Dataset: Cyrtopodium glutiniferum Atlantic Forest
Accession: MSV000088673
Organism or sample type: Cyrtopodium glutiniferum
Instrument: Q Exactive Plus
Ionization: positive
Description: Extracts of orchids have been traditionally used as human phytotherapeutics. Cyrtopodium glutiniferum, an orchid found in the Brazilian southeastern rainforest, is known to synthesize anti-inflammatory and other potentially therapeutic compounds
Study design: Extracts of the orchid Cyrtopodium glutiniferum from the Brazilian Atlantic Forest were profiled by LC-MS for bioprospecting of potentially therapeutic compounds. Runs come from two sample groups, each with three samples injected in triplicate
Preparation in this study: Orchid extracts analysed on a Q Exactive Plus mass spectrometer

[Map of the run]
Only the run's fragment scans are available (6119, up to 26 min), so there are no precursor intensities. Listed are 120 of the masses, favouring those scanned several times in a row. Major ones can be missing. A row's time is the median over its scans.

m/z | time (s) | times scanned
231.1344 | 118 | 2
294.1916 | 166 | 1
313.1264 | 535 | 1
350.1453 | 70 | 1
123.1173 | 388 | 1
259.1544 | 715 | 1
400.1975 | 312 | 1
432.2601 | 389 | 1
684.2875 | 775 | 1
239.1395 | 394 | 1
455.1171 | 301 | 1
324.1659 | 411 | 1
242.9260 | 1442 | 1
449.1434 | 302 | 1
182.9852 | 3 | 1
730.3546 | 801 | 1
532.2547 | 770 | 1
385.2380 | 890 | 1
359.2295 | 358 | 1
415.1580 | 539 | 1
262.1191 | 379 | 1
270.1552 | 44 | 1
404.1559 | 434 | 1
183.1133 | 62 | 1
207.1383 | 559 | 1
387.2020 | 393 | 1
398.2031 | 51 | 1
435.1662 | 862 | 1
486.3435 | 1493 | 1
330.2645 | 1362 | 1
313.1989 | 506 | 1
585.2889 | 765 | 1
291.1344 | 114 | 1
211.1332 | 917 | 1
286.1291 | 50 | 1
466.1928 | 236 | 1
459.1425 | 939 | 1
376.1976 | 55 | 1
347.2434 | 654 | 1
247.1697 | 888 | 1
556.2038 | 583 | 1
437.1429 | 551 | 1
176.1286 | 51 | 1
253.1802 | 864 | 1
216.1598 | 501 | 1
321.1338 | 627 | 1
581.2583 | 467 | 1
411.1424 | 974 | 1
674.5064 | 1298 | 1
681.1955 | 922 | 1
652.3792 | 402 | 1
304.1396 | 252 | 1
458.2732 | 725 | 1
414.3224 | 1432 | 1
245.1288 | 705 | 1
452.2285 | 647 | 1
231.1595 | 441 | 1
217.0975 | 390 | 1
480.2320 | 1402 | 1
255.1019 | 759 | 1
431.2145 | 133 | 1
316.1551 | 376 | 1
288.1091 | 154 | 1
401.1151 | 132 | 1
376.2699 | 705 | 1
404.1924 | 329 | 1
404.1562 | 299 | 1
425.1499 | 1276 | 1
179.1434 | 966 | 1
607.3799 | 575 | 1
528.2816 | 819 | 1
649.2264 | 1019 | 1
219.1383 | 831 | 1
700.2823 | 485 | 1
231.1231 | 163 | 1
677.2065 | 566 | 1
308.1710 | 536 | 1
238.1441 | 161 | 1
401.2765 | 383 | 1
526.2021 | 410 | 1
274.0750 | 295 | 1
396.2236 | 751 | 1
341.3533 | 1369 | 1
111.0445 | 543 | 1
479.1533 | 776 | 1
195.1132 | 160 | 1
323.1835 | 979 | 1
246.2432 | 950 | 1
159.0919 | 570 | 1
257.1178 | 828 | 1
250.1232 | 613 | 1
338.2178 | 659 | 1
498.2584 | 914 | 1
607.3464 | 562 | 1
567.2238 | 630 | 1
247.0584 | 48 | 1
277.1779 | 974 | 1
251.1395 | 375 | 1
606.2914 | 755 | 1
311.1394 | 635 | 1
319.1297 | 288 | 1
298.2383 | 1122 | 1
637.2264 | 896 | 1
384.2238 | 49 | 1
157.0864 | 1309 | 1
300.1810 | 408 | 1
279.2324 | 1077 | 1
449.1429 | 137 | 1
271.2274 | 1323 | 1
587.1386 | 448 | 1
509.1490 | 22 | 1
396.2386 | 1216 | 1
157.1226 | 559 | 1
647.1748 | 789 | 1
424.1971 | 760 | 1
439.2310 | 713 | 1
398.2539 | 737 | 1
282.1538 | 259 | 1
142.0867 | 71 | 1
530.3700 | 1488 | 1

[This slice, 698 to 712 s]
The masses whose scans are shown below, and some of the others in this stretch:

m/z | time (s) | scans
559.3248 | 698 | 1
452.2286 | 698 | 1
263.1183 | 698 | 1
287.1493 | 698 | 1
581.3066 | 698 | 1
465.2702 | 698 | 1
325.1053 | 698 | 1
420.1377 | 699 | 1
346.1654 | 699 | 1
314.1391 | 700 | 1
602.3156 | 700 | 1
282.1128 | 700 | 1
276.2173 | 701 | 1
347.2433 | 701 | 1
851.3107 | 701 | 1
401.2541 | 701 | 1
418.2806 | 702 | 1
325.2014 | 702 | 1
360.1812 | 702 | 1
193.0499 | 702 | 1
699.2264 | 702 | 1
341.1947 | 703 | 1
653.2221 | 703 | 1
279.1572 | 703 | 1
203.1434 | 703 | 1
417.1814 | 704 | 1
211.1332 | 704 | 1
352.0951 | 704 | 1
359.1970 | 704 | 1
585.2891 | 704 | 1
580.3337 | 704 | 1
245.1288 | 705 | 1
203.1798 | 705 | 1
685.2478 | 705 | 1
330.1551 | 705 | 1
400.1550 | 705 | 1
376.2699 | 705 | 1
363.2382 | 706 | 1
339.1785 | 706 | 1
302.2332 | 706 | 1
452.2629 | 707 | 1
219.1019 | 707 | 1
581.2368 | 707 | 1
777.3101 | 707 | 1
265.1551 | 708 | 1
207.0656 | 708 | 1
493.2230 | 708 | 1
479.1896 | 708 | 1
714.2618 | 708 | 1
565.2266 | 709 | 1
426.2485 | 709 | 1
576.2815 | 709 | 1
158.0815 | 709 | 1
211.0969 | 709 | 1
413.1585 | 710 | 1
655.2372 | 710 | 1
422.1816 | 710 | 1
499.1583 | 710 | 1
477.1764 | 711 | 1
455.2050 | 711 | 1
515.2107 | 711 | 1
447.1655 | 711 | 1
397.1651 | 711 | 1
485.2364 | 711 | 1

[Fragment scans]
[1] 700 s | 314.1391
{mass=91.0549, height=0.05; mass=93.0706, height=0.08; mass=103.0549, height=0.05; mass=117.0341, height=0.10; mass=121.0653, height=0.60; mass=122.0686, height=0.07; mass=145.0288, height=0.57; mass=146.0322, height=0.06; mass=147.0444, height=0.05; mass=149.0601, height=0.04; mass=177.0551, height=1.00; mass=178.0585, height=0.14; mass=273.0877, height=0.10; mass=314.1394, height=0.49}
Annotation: Level 2: feruloyltyramine | C18H19NO4 | [M+H]+ | COc1cc(C=CC(=O)NCCc2ccc(O)cc2)ccc1O.
Peak formulas, by exact mass:
314.1394: precursor
177.0551: C10H9O3+ feruloyl acylium
149.0601: C9H9O2+ (piece *C=Cc1ccc(O)c(OC)c1)
145.0288: C9H5O2+
121.0653: C8H9O+ (piece *CCc1ccc(O)cc1)
117.0341: C8H5O+
103.0549: C8H7+
93.0706: C7H9+
91.0549: C7H7+ benzyl/tropylium

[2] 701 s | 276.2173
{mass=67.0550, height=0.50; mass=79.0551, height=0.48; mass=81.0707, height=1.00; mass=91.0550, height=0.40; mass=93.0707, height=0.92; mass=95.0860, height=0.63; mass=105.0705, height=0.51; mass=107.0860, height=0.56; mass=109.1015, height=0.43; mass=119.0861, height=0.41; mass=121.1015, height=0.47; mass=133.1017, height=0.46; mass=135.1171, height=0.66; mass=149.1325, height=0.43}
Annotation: Likely formula C14H26O4 ([M+NH4]+, ion C14H30NO4+). Estimated probability 0.84.
Peak formulas, by exact mass:
149.1325: C11H17+
135.1171: C10H15+
133.1017: C10H13+
121.1015: C9H13+
119.0861: C9H11+
109.1015: C8H13+
107.0860: C8H11+
105.0705: C8H9+
95.0860: C7H11+
93.0707: C7H9+
91.0550: C7H7+
81.0707: C6H9+
79.0551: C6H7+
67.0550: C5H7+

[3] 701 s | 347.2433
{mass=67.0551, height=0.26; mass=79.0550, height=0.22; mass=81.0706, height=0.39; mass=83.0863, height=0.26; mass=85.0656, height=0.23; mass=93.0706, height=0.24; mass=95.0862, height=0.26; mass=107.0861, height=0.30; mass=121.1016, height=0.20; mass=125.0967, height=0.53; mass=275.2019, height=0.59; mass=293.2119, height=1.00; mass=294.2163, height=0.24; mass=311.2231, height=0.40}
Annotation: Likely formula C18H34O6 ([M+H]+, ion C18H35O6+). Estimated probability 0.96.
Peak formulas, by exact mass:
311.2231: C18H31O4+ (2 H2O lost)
293.2119: C18H29O3+ (3 H2O lost)
275.2019: C18H27O2+
125.0967: C8H13O+
121.1016: C9H13+
107.0861: C8H11+
95.0862: C7H11+
93.0706: C7H9+
85.0656: C5H9O+
83.0863: C6H11+
81.0706: C6H9+
79.0550: C6H7+
67.0551: C5H7+

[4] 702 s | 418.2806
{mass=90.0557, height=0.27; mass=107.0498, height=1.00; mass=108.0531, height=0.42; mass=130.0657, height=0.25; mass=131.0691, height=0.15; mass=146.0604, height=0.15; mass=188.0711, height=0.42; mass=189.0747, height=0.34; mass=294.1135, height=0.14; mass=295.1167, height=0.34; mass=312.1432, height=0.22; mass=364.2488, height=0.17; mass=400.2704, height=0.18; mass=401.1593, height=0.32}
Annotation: Composition C21H40NO7+; not identified further. This ion alone may not settle the call. Estimated probability 0.95.
Peak formulas, by exact mass:
400.2704: C21H38NO6+ (H2O lost)
188.0711: C11H10NO2+
107.0498: C7H7O+

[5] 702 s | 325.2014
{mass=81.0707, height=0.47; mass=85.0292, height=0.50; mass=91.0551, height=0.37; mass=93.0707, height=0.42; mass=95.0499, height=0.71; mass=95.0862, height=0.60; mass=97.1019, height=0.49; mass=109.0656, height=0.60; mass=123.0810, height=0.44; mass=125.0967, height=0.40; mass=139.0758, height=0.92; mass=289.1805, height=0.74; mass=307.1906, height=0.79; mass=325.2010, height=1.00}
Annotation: Likely formula C18H28O5 ([M+H]+, ion C18H29O5+). Estimated probability 0.84.
Peak formulas, by exact mass:
325.2010: precursor
289.1805: C18H25O3+ (2 H2O lost)
139.0758: C8H11O2+
125.0967: C8H13O+
123.0810: C8H11O+
109.0656: C7H9O+
97.1019: C7H13+
95.0862: C7H11+
95.0499: C6H7O+
93.0707: C7H9+
91.0551: C7H7+
85.0292: C4H5O2+
81.0707: C6H9+

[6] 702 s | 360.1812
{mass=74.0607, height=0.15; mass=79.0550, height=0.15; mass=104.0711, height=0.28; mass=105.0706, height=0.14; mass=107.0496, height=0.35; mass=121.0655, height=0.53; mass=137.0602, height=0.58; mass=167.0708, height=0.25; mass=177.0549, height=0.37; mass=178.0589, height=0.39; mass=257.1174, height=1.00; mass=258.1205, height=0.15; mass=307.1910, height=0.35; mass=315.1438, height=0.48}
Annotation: Composition C20H26NO5+; not identified further. Estimated probability 0.94.
Peak formulas, by exact mass:
177.0549: C10H9O3+
167.0708: C9H11O3+
137.0602: C8H9O2+
121.0655: C8H9O+
107.0496: C7H7O+
105.0706: C8H9+
104.0711: C4H10NO2+
79.0550: C6H7+
74.0607: C3H8NO+

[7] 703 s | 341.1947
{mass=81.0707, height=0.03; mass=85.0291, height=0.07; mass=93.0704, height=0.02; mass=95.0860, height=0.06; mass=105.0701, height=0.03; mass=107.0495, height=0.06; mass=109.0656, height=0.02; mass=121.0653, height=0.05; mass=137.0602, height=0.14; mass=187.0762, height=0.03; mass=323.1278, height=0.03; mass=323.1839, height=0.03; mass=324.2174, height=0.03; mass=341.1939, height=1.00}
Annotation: Small ions: 121.0653 C8H9O+, 109.0656 C7H9O+, 107.0495 C7H7O+, 105.0701 C8H9+, 95.0860 C7H11+, 93.0704 C7H9+, 85.0291 C4H5O2+, 81.0707 C6H9+.

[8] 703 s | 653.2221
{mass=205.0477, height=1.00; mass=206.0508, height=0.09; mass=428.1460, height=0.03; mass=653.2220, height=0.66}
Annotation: Likely formula C32H38O13 ([M+Na]+, ion C32H38NaO13+). Estimated probability 0.97.
Peak formulas, by exact mass:
653.2220: precursor
205.0477: C9H10NaO4+

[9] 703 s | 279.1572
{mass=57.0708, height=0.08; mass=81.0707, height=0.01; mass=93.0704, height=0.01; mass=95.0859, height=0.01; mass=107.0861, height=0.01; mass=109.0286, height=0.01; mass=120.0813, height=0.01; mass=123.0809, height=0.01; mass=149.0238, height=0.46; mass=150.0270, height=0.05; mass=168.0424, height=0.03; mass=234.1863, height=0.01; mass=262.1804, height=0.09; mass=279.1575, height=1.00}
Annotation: Likely formula C14H24O4 ([M+Na]+, ion C14H24NaO4+).

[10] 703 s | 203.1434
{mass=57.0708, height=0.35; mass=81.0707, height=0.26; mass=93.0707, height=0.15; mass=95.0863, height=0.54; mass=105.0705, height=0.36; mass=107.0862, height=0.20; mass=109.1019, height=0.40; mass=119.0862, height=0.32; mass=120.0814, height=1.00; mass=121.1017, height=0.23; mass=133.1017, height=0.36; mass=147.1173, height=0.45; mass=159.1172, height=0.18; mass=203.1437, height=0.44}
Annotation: Small ions: 159.1172 C12H15+, 147.1173 C11H15+, 133.1017 C10H13+, 121.1017 C9H13+, 119.0862 C9H11+, 109.1019 C8H13+, 107.0862 C8H11+, 105.0705 C8H9+, 95.0863 C7H11+, 93.0707 C7H9+, 81.0707 C6H9+.

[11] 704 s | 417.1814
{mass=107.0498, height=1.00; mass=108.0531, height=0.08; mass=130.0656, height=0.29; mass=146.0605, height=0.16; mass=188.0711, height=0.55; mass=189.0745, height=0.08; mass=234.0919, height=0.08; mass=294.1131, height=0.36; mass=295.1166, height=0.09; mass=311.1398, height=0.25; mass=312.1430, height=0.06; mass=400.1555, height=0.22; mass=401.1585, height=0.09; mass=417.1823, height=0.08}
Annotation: Likely formula C25H24N2O4 ([M+H]+, ion C25H25N2O4+). Estimated probability 0.98.
Peak formulas, by exact mass:
417.1823: precursor
400.1555: C25H22NO4+ (NH3 lost)
311.1398: C18H19N2O3+
234.0919: C16H12NO+
188.0711: C11H10NO2+
146.0605: C9H8NO+
130.0656: C9H8N+
107.0498: C7H7O+

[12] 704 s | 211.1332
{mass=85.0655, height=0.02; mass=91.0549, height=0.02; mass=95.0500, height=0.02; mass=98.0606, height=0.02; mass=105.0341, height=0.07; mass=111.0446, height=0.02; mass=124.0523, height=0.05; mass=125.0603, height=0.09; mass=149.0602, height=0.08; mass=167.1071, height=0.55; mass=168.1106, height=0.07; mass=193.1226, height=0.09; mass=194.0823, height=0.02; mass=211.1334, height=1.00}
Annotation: Composition C12H19O3+; not identified further. Estimated probability 1.00.
Peak formulas, by exact mass:
211.1334: precursor
193.1226: C12H17O2+ (H2O lost)
167.1071: C10H15O2+ (C2H4O lost)
149.0602: C9H9O2+
125.0603: C7H9O2+ (C5H10O lost)
105.0341: C7H5O+

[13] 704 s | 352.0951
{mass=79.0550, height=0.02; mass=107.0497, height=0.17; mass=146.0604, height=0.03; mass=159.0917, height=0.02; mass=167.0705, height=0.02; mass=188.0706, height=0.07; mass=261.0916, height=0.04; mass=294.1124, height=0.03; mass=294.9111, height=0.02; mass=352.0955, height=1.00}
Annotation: Comes out with scan 1, and together they fit one molecule, C18H19NO4, as [M+H]+ there and [M+K]+ here. Likely feruloyltyramine, COc1cc(C=CC(=O)NCCc2ccc(O)cc2)ccc1O (C18H19NO4, [M+K]+). This ion alone may not settle the call. Estimated probability 0.75.
Peak formulas, by exact mass:
352.0955: precursor
261.0916: C18H13O2+
167.0705: C9H11O3+
146.0604: C9H8NO+
107.0497: C7H7O+ hydroxybenzyl
79.0550: C6H7+

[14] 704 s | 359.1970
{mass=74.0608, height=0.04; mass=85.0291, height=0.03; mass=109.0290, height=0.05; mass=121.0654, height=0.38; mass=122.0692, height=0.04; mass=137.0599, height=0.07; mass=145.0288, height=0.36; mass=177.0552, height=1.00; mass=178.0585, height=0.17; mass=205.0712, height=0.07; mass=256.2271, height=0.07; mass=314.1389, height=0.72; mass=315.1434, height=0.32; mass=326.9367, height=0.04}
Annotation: Likely formula C20H23NO4 ([M+NH4]+, ion C20H27N2O4+). A better scan would help confirm this. Estimated probability 0.79.
Peak formulas, by exact mass:
177.0552: C10H9O3+
145.0288: C9H5O2+
137.0599: C8H9O2+
121.0654: C8H9O+
109.0290: C6H5O2+
74.0608: C3H8NO+

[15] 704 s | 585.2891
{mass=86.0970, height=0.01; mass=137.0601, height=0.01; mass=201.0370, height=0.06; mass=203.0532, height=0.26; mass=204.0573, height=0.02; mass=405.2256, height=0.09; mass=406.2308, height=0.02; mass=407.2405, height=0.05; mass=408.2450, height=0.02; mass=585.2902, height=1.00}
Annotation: Likely formula C27H46O12 ([M+Na]+, ion C27H46NaO12+). Estimated probability 0.98. Likely class: Prenol lipids.
Peak formulas, by exact mass:
585.2902: precursor
203.0532: C6H12NaO6+

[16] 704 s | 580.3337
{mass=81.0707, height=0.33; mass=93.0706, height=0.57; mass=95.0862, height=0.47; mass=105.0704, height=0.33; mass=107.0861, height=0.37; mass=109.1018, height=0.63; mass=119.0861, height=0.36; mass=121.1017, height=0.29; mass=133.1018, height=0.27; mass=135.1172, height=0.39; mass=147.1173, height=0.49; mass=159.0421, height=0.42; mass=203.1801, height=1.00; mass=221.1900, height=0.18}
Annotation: Elutes with scan 15, and the two masses fit one molecule, C27H46O12, as [M+Na]+ there and [M+NH4]+ here. That would make the ion C27H50NO12+.
Peak formulas, by exact mass:
203.1801: C15H23+
147.1173: C11H15+
135.1172: C10H15+
133.1018: C10H13+
121.1017: C9H13+
119.0861: C9H11+
109.1018: C8H13+
107.0861: C8H11+
105.0704: C8H9+
95.0862: C7H11+
93.0706: C7H9+
81.0707: C6H9+

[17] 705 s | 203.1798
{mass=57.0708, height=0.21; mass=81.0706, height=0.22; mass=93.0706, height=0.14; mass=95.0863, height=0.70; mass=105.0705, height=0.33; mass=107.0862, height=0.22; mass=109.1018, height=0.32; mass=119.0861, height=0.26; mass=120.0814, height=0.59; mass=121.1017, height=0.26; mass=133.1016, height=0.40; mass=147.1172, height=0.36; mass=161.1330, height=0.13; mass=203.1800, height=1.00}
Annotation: Mass differences fit C3H6 to 161.1330, C4H8 to 147.1172. Small ions: 161.1330 C12H17+, 147.1172 C11H15+, 133.1016 C10H13+, 121.1017 C9H13+, 119.0861 C9H11+, 109.1018 C8H13+, 107.0862 C8H11+, 105.0705 C8H9+, 95.0863 C7H11+, 93.0706 C7H9+, 81.0706 C6H9+.

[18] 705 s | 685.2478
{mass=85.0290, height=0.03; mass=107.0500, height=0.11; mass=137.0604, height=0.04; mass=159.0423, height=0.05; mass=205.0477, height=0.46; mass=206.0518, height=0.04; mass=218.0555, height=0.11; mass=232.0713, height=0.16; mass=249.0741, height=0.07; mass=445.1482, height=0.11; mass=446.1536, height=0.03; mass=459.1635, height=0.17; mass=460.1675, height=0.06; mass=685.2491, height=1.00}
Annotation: Likely formula C33H42O14 ([M+Na]+, ion C33H42NaO14+). Estimated probability 0.98.
Peak formulas, by exact mass:
685.2491: precursor
445.1482: C21H26NaO9+
249.0741: C11H14NaO5+
232.0713: C11H13NaO4+•
218.0555: C10H11NaO4+•
205.0477: C9H10NaO4+
159.0423: C8H8NaO2+
137.0604: C8H9O2+
107.0500: C7H7O+
85.0290: C4H5O2+

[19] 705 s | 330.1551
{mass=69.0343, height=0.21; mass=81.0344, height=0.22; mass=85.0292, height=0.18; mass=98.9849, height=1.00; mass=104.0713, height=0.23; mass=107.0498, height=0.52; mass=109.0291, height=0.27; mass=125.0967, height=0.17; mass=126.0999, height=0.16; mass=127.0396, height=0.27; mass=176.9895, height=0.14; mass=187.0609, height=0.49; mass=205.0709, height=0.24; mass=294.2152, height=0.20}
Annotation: Composition C15H24NO7+; not identified further. A better scan would help confirm this. Estimated probability 0.98.
Peak formulas, by exact mass:
205.0709: C8H13O6+
187.0609: C8H11O5+
127.0396: C6H7O3+
125.0967: C8H13O+
109.0291: C6H5O2+
107.0498: C7H7O+
85.0292: C4H5O2+
81.0344: C5H5O+
69.0343: C4H5O+

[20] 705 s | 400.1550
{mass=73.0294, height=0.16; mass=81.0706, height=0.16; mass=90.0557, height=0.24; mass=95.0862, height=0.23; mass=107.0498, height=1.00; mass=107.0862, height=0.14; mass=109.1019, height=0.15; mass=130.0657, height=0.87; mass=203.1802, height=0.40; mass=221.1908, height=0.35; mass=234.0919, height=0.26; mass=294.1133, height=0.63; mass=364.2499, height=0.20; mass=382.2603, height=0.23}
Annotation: Elutes with scan 11, and together they fit one molecule, C25H24N2O4, as [M+H]+ there and [M+H-NH3]+ here. So this ion is probably C25H22NO4+.
Peak formulas, by exact mass:
294.1133: C18H16NO3+
234.0919: C16H12NO+
130.0657: C9H8N+
109.1019: C8H13+
107.0862: C8H11+
107.0498: C7H7O+
95.0862: C7H11+
90.0557: C3H8NO2+
81.0706: C6H9+
73.0294: C3H5O2+

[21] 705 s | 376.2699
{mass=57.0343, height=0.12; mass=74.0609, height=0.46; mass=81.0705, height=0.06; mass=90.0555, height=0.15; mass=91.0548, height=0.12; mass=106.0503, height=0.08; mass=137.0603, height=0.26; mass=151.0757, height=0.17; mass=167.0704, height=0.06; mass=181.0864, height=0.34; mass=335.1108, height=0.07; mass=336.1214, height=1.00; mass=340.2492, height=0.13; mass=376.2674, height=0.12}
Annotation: Mass differences fit 2 H2O to 340.2492. Small ions: 106.0503 C3H8NO3+, 91.0548 C7H7+, 90.0555 C3H8NO2+, 81.0705 C6H9+, 74.0609 C3H8NO+, 57.0343 C3H5O+.

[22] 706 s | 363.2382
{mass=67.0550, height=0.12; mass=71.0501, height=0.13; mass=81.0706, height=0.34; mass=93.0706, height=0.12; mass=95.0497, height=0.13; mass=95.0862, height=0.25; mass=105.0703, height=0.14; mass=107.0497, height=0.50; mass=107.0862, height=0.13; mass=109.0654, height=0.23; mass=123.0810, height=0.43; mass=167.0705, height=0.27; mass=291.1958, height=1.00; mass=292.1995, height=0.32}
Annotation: Likely formula C18H34O7 ([M+H]+, ion C18H35O7+). Estimated probability 0.91.
Peak formulas, by exact mass:
167.0705: C9H11O3+
123.0810: C8H11O+
109.0654: C7H9O+
107.0862: C8H11+
107.0497: C7H7O+
105.0703: C8H9+
95.0862: C7H11+
95.0497: C6H7O+
93.0706: C7H9+
81.0706: C6H9+
71.0501: C4H7O+
67.0550: C5H7+

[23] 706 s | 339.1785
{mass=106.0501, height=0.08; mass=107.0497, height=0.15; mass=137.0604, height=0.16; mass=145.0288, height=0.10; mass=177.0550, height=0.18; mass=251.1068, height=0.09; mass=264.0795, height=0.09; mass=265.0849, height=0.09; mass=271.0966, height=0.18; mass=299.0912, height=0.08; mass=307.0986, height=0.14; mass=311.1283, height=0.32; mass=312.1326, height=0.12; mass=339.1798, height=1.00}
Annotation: Small ions: 137.0604 C8H9O2+, 107.0497 C7H7O+, 106.0501 C3H8NO3+.

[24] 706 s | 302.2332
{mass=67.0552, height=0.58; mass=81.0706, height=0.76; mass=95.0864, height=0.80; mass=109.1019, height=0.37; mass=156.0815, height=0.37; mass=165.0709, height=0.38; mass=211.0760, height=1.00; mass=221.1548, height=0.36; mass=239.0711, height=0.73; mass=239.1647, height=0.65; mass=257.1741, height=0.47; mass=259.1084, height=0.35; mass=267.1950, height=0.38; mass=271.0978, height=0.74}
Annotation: Tentative composition C16H32NO4+. Estimated probability 0.59.
Peak formulas, by exact mass:
239.1647: C14H23O3+
221.1548: C14H21O2+
109.1019: C8H13+
95.0864: C7H11+
81.0706: C6H9+
67.0552: C5H7+

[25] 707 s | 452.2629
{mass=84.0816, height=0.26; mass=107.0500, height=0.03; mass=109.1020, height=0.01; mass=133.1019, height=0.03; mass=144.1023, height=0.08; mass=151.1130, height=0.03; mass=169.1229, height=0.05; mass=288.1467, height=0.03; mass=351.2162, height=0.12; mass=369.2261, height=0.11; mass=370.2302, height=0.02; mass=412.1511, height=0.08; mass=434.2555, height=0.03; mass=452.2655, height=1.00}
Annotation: Tentative composition C22H39NNaO7+. This ion alone may not settle the call. Estimated probability 0.87.
Peak formulas, by exact mass:
452.2655: precursor
369.2261: C18H34NaO6+ (C4H5NO lost)
351.2162: C18H32NaO5+
288.1467: C13H22NO6+
169.1229: C10H17O2+
151.1130: C10H15O+
144.1023: C7H14NO2+
133.1019: C10H13+
109.1020: C8H13+
107.0500: C7H7O+
84.0816: C5H10N+

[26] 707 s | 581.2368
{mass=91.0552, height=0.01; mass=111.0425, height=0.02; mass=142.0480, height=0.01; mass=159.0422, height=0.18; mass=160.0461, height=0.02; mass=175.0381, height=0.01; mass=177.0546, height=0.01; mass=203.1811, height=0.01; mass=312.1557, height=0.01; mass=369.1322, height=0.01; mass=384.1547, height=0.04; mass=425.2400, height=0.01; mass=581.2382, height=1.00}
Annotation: [M+Na]+ of C30H38O10; best candidate, uncertain: COc1cc(CC(CO)C(CO)Cc2ccc(OC(CO)C(O)c3ccc(O)c(OC)c3)c(OC)c2)ccc1O. Estimated probability 0.51.
Peak formulas, by exact mass:
581.2382: precursor
369.1322: C19H22NaO6+
159.0422: C8H8NaO2+
111.0425: C4H8NaO2+
Possible structures for C30H38O10 [M+Na]+ (probability):
COc1cc(CC(CO)C(CO)Cc2ccc(OC(CO)C(O)c3ccc(O)c(OC)c3)c(OC)c2)ccc1O: 51%
none of these: 49%

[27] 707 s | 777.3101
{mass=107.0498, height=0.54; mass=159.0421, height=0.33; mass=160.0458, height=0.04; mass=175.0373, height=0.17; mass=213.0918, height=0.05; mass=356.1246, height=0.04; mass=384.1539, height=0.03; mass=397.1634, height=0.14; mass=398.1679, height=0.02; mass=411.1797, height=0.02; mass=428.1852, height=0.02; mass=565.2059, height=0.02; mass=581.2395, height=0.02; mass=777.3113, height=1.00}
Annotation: Tentative composition C40H50NaO14+. Estimated probability 0.59.
Peak formulas, by exact mass:
777.3113: precursor
581.2395: C30H38NaO10+
565.2059: C29H34NaO10+
397.1634: C21H26NaO6+
213.0918: C14H13O2+
175.0373: C8H8NaO3+
159.0421: C8H8NaO2+
107.0498: C7H7O+
Possible structures for C40H50O14 [M+Na]+ (probability):
COc1cc(C(O)C(CO)Oc2ccc(CC(CO)C(CO)Cc3ccc(OC(CO)C(O)c4ccc(O)c(OC)c4)c(OC)c3)cc2OC)ccc1O: 6%
COc1cc(CC(CO)C(CO)Cc2ccc(OC(CO)C(O)c3ccc(OC(CO)C(O)c4ccc(O)c(OC)c4)c(OC)c3)c(OC)c2)ccc1O (in silico): 5%
COc1cc(CC(O)(CO)C(CO)Cc2ccc(O)c(OCOc3ccc(CC(CO)C(O)(CO)Cc4ccc(O)c(OC)c4)cc3OC)c2)ccc1O: 4%
none of these: 85%

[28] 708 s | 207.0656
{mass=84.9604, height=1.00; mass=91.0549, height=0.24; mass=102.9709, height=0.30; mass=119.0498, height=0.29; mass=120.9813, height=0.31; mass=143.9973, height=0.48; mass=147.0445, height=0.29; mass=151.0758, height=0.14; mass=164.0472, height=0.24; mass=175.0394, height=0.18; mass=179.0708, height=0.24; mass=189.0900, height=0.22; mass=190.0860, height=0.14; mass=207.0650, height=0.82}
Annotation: Composition C11H11O4+; not identified further.

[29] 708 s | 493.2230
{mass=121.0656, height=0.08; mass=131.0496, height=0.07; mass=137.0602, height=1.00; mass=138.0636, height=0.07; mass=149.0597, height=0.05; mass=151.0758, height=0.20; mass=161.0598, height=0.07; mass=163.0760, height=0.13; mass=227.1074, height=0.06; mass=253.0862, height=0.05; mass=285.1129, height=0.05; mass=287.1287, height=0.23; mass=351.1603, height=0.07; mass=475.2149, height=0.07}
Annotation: Tentative composition C29H33O7+. Estimated probability 0.81.
Peak formulas, by exact mass:
475.2149: C29H31O6+ (H2O lost)
351.1603: C22H23O4+
287.1287: C17H19O4+
285.1129: C17H17O4+
227.1074: C15H15O2+
163.0760: C10H11O2+
161.0598: C10H9O2+
151.0758: C9H11O2+
149.0597: C9H9O2+
137.0602: C8H9O2+
131.0496: C9H7O+
121.0656: C8H9O+

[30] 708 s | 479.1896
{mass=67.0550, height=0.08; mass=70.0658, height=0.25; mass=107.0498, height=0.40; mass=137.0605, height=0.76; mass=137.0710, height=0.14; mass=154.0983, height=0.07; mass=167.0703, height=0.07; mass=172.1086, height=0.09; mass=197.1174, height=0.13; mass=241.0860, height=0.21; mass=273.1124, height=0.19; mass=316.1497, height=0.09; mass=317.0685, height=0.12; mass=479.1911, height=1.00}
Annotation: Small ions: 172.1086 C7H14N3O2+, 154.0983 C7H12N3O+, 137.0605 C8H9O2+, 107.0498 C7H7O+, 70.0658 C4H8N+, 67.0550 C5H7+. Possible markers: 70.0658 (proline immonium).

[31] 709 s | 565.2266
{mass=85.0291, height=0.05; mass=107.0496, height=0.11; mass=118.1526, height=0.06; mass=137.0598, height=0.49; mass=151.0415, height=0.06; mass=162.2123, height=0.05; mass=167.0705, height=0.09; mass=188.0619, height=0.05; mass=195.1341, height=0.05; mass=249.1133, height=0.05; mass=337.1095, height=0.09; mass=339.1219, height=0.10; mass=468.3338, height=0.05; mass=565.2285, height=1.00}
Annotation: Tentative composition C26H38NaO12+. Estimated probability 0.81.
Peak formulas, by exact mass:
565.2285: precursor
339.1219: C18H20NaO5+
249.1133: C14H17O4+
167.0705: C9H11O3+
137.0598: C8H9O2+
107.0496: C7H7O+
85.0291: C4H5O2+

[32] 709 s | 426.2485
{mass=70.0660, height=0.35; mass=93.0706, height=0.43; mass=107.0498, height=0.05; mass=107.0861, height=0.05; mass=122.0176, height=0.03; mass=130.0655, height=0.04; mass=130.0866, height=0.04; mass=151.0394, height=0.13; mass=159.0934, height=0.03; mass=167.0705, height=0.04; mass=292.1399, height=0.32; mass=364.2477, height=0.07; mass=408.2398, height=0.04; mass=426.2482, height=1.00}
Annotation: Ranked ion formulas (unconfirmed): C22H36NO7+, score 0.82. If C22H36NO7+: assigned ions: 408.2398 C22H34NO6+, 292.1399 C12H22NO7+, 167.0705 C9H11O3+, 151.0394 C8H7O3+, 130.0866 C6H12NO2+, 130.0655 C9H8N+, 107.0861 C8H11+, 107.0498 C7H7O+, 93.0706 C7H9+, 70.0660 C4H8N+.

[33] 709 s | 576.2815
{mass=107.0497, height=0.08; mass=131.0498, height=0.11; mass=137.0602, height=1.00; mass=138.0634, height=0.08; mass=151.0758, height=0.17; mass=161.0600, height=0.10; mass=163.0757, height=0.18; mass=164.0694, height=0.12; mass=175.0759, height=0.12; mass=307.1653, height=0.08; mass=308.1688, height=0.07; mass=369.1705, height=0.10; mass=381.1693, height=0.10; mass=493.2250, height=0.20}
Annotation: Comes out with scan 26, and the two masses fit one molecule, C30H38O10, as [M+Na]+ there and [M+NH4]+ here. [M+NH4]+ of C30H38O10; a weak lead is COc1cc(CC(CO)C(CO)Cc2ccc(OC(CO)C(O)c3ccc(O)c(OC)c3)c(OC)c2)ccc1O or something close to it. Estimated probability 0.52. Likely class: Dibenzylbutane lignans.
Peak formulas, by exact mass:
493.2250: C29H33O7+
369.1705: C22H25O5+
175.0759: C11H11O2+
163.0757: C10H11O2+
161.0600: C10H9O2+
151.0758: C9H11O2+
137.0602: C8H9O2+
131.0498: C9H7O+
107.0497: C7H7O+
Possible structures for C30H38O10 [M+NH4]+ (probability):
COc1cc(CC(CO)C(CO)Cc2ccc(OC(CO)C(O)c3ccc(O)c(OC)c3)c(OC)c2)ccc1O: 33%
none of these: 67%

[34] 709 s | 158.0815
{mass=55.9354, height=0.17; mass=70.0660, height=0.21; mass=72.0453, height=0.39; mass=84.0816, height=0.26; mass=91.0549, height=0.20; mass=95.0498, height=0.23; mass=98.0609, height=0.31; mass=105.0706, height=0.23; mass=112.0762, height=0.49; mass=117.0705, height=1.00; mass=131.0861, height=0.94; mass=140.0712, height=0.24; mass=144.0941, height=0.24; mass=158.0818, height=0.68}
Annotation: Likely formula C7H11NO3 ([M+H]+, ion C7H12NO3+).

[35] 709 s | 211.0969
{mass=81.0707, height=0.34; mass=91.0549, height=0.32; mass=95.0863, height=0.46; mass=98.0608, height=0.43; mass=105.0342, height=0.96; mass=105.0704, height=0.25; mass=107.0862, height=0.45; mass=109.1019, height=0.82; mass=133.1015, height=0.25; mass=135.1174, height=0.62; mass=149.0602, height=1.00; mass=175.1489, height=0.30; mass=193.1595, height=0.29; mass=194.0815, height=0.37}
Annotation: [M+H]+ of C11H14O4; best candidate, uncertain: 2-(2-Hydroxyethoxy)ethyl benzoate, O=C(OCCOCCO)c1ccccc1. Estimated probability 0.61. Likely class: Benzene and substituted derivatives.
Peak formulas, by exact mass:
149.0602: C9H9O2+ (C2H6O2 lost)
133.1015: C10H13+ (CH2O4 lost)
109.1019: C8H13+
107.0862: C8H11+
105.0704: C8H9+
105.0342: C7H5O+
95.0863: C7H11+
91.0549: C7H7+
81.0707: C6H9+
Possible structures for C11H14O4 [M+H]+ (probability):
2-(2-Hydroxyethoxy)ethyl benzoate, O=C(OCCOCCO)c1ccccc1: 61%
none of these: 39%

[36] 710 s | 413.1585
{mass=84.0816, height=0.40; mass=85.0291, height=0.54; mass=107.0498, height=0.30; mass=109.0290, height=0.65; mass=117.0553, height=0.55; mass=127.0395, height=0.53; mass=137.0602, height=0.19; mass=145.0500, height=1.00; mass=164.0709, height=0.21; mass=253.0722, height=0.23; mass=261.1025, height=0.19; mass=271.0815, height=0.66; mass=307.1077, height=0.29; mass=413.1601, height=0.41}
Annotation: Small ions: 127.0395 C6H7O3+, 117.0553 C5H9O3+, 109.0290 C6H5O2+, 107.0498 C7H7O+, 85.0291 C4H5O2+, 84.0816 C5H10N+. Possible markers: 84.0816 (lysine or pipecolate immonium).

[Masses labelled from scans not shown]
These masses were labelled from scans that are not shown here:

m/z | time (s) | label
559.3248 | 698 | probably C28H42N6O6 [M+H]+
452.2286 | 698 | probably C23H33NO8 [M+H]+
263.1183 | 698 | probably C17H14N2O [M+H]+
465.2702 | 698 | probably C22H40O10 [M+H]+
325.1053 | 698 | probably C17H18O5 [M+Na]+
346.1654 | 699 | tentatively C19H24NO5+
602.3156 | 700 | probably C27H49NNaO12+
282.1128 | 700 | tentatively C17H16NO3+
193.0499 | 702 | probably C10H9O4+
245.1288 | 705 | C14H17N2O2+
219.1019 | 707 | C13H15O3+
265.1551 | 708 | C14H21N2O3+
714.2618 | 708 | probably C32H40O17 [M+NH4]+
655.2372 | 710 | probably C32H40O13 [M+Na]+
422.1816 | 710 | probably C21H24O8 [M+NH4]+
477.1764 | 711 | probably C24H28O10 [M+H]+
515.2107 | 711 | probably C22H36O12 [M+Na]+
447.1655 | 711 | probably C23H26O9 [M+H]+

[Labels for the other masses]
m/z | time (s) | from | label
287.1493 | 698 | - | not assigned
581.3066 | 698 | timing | probably [M+Na]+ of the molecule that gives 559.3248 (C28H42N6O6)
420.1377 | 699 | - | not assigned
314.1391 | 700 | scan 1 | putatively feruloyltyramine, C18H19NO4 [M+H]+
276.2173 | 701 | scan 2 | probably C14H26O4 [M+NH4]+
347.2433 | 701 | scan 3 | probably C18H34O6 [M+H]+
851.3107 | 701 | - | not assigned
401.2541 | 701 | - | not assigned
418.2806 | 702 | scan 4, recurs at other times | probably C21H40NO7+ (perhaps background, or a peak's tail)
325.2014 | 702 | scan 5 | probably C18H28O5 [M+H]+
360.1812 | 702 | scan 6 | C20H26NO5+
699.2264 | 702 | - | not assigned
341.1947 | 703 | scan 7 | not assigned
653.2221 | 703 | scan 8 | probably C32H38O13 [M+Na]+
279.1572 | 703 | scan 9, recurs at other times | probably C14H24O4 [M+Na]+ (perhaps background, or a peak's tail)
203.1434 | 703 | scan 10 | not assigned
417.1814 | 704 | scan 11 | probably C25H24N2O4 [M+H]+
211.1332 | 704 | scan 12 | C12H19O3+
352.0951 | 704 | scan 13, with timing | probably [M+K]+ of the molecule that gives 314.1391 (putatively feruloyltyramine)
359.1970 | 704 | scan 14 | probably C20H23NO4 [M+NH4]+
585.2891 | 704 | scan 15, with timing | probably [M+Na]+ of the molecule that gives 580.3337 (C27H46O12)
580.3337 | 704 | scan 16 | probably C27H46O12 [M+NH4]+
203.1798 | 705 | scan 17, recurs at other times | not assigned (perhaps background, or a peak's tail)
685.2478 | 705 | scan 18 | probably C33H42O14 [M+Na]+
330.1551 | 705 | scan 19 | probably C15H24NO7+
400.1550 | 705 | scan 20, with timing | probably [M+H-NH3]+ of the molecule that gives 417.1814 (C25H24N2O4)
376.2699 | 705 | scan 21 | not assigned
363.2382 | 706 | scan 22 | probably C18H34O7 [M+H]+
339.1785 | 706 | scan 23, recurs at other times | not assigned (perhaps background, or a peak's tail)
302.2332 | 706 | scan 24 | tentatively C16H32NO4+
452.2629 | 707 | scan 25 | tentatively C22H39NNaO7+
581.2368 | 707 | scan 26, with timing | probably [M+Na]+ of the molecule that gives 576.2815 (C30H38O10)
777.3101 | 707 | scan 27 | tentatively C40H50NaO14+
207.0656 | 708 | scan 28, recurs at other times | probably C11H11O4+ (perhaps background, or a peak's tail)
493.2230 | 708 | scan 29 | tentatively C29H33O7+
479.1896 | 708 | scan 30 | not assigned
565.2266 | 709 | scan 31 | tentatively C26H38NaO12+
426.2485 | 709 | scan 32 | not assigned
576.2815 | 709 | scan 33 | tentatively COc1cc(CC(CO)C(CO)Cc2ccc(OC(CO)C(O)c3ccc(O)c(OC)c3)c(OC)c2)ccc1O or an isomer, C30H38O10 [M+NH4]+
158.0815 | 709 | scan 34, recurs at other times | probably C7H11NO3 [M+H]+ (perhaps background, or a peak's tail)
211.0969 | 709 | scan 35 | tentatively 2-(2-Hydroxyethoxy)ethyl benzoate, C11H14O4 [M+H]+, usually a lab contaminant
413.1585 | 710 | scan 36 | not assigned
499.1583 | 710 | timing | probably [M+Na]+ of the molecule that gives 477.1764 (C24H28O10)
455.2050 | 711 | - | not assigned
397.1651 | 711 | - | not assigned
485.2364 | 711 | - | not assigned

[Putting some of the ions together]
- At 698 s, 2 masses probably come from one molecule, C28H42N6O6: 559.3248 [M+H]+ and 581.3066 [M+Na]+.
- At 700 s, 2 masses probably come from one molecule, putatively feruloyltyramine (C18H19NO4): 314.1391 [M+H]+ and 352.0951 [M+K]+.
- At 704 s, 2 masses probably come from one molecule, C25H24N2O4: 417.1814 [M+H]+ and 400.1550 [M+H-NH3]+.
- At 704 s, 2 masses probably come from one molecule, C27H46O12: 580.3337 [M+NH4]+ and 585.2891 [M+Na]+.
- At 709 s, 2 masses probably come from one molecule, tentatively COc1cc(CC(CO)C(CO)Cc2ccc(OC(CO)C(O)c3ccc(O)c(OC)c3)c(OC)c2)ccc1O or an isomer (C30H38O10): 576.2815 [M+NH4]+ and 581.2368 [M+Na]+.
- At 711 s, 2 masses probably come from one molecule, C24H28O10: 477.1764 [M+H]+ and 499.1583 [M+Na]+.